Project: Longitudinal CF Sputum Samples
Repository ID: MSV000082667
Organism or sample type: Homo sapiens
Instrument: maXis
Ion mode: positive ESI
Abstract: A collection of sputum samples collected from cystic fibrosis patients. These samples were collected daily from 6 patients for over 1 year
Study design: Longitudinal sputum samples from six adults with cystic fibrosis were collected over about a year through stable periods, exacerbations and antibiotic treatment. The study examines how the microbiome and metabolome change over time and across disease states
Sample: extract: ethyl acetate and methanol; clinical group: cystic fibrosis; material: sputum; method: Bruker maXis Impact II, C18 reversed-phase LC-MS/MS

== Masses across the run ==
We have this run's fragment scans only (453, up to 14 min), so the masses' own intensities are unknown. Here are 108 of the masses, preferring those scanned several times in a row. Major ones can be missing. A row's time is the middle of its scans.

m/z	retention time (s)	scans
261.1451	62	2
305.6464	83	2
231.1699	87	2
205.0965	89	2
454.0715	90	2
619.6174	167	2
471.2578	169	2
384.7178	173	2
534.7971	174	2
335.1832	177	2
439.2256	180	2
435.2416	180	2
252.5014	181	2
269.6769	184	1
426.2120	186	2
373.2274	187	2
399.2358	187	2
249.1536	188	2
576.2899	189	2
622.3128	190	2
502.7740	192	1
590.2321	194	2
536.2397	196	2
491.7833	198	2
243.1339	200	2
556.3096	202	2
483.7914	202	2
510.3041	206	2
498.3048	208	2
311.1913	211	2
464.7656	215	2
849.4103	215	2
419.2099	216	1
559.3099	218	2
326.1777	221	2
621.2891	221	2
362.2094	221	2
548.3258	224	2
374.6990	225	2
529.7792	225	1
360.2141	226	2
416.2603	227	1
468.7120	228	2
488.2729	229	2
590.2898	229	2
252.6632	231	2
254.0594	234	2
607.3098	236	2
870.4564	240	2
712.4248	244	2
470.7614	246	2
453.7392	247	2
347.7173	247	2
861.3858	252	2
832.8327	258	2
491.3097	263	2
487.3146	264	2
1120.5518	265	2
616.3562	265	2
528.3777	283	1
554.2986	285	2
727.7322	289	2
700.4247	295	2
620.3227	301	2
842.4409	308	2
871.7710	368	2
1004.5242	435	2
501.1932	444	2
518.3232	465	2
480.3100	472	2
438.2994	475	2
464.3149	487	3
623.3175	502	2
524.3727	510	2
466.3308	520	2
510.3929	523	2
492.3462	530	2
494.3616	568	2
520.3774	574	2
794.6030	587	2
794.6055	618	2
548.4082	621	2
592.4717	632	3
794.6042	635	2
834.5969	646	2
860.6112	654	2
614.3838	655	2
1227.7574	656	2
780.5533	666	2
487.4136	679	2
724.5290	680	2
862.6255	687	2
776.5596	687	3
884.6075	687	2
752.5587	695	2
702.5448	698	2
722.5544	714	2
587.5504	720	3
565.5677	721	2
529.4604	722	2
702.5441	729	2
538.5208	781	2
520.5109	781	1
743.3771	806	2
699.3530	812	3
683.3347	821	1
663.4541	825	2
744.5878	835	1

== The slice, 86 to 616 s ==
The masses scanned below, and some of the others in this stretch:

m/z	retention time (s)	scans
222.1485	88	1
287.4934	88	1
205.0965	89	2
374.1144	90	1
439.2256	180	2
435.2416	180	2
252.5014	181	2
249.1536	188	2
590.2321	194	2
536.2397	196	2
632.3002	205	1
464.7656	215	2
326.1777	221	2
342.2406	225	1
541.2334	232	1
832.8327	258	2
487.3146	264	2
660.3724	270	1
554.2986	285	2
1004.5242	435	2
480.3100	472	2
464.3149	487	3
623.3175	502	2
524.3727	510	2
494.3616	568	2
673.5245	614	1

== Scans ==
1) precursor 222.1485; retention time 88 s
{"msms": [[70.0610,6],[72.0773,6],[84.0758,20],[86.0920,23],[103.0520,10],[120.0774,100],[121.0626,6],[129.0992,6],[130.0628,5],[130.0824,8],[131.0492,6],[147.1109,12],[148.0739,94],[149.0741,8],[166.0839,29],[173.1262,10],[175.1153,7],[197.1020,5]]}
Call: Ion formula probably C13H20NO2+. Some main peaks are unassigned, so the spectrum may be mixed.

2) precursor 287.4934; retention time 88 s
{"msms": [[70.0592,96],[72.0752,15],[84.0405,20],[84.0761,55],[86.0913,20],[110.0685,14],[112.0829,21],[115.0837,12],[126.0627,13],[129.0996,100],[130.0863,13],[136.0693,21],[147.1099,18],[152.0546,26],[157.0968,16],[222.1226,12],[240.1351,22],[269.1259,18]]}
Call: Unassigned.

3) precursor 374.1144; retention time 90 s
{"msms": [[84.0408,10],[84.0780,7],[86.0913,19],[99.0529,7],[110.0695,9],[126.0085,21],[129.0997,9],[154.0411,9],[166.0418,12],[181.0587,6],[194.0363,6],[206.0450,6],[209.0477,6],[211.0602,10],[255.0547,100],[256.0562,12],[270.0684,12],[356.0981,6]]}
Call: [M+H]+ of C13H19N5O6S; best candidate, uncertain: CC(N)C(NC(=O)C(=NOC(C)(C)C(=O)O)c1csc(N)n1)C(=O)O. (p = 0.53).
Possible structures for C13H19N5O6S [M+H]+ (probability): CC(N)C(NC(=O)C(=NOC(C)(C)C(=O)O)c1csc(N)n1)C(=O)O: 0.53; something else: 0.47
Assigned peaks: 255.0547: C9H11N4O3S+ (C4H9NO3 lost); 166.0418: C7H8N3S+

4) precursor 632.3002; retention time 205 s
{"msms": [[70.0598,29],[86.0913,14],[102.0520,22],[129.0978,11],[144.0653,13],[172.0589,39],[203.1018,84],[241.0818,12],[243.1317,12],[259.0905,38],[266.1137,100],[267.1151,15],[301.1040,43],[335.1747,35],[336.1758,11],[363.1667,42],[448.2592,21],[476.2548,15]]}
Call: By mass alone: 144.0653 C6H10NO3+.

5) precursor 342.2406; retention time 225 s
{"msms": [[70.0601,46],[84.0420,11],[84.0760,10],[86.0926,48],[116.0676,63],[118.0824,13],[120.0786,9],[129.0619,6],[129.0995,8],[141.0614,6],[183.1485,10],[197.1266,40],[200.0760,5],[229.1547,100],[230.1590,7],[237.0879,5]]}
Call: Likely diprotin A, CCC(C)C(N)C(=O)N1CCCC1C(=O)NC(C(=O)O)C(C)CC or a close isomer (C17H31N3O4, [M+H]+). Some main peaks are unassigned, so the spectrum may be mixed.

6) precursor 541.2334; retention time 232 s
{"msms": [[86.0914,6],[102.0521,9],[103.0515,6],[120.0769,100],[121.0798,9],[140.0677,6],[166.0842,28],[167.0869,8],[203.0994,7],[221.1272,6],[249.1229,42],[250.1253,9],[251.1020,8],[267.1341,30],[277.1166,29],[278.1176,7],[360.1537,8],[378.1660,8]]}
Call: C24H37N4O8S+; most likely C24H36N4O8S as [M+H]+. No structure assigned. This scan alone may not settle the call. (p = 0.75).
Possible structures for C24H36N4O8S [M+H]+ (probability): CSCCC(NC(=O)C(CC(C)C)NC(=O)C(Cc1ccc(O)cc1)NC(=O)C(N)CC(=O)O)C(=O)O (in silico): 0.07; CCC(C)C(NC(=O)C(Cc1ccc(O)cc1)NC(=O)C(N)CC(=O)O)C(=O)NC(CCSC)C(=O)O (in silico): 0.06; something else: 0.87
Assigned peaks: 277.1166: C14H17N2O4+; 267.1341: C13H19N2O4+; 251.1020: C12H15N2O4+; 249.1229: C13H17N2O3+; 221.1272: C12H17N2O2+

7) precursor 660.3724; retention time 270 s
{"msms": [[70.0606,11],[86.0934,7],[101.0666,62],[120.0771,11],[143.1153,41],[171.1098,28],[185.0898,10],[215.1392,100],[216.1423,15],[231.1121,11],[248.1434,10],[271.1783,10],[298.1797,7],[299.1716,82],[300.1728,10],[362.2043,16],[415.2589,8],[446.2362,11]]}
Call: Ion formula probably C32H50N7O8+. This spectrum alone may not be enough to confirm it. (p = 0.63).
Assigned peaks: 415.2589: C24H35N2O4+; 299.1716: C13H23N4O4+; 298.1797: C19H24NO2+; 248.1434: C18H18N+; 231.1121: C13H15N2O2+; 215.1392: C10H19N2O3+; 185.0898: C6H11N5O2+•

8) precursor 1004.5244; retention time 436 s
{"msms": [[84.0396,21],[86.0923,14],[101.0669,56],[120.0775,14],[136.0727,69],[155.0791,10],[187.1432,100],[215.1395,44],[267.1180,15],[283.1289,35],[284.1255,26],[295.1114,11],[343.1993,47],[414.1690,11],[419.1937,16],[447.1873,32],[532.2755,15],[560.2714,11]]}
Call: Not annotated.

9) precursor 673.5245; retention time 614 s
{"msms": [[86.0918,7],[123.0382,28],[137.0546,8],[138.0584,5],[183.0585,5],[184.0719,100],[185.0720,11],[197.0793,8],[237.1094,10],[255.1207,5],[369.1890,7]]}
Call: Probably SM 32:2;O2, C37H73N2O6P, as [M+H]+. This scan alone may not settle the call. (p = 0.81).
Assigned peaks: 184.0719: C5H15NO4P+

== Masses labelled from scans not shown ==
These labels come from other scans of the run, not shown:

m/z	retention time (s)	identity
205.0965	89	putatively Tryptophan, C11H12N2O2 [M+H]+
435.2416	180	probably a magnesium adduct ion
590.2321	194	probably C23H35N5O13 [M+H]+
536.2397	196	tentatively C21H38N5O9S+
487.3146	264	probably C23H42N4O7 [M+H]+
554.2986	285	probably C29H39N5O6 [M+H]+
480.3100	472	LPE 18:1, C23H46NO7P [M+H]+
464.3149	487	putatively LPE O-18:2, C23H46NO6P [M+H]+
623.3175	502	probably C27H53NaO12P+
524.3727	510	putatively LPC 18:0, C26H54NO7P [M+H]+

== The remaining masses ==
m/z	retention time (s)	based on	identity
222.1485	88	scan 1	tentatively C13H20NO2+ (the spectrum may be mixed)
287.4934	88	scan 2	unknown
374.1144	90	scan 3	tentatively CC(N)C(NC(=O)C(=NOC(C)(C)C(=O)O)c1csc(N)n1)C(=O)O, C13H19N5O6S [M+H]+
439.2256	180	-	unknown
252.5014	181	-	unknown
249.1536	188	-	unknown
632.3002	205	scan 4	unknown
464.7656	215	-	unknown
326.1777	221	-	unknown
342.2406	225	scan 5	likely diprotin A or an isomer, C17H31N3O4 [M+H]+ (the spectrum may be mixed)
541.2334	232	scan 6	probably C24H36N4O8S [M+H]+
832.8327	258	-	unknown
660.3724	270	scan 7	tentatively C32H50N7O8+
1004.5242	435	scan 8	unknown
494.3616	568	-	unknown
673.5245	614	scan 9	likely SM 32:2;O2, C37H73N2O6P [M+H]+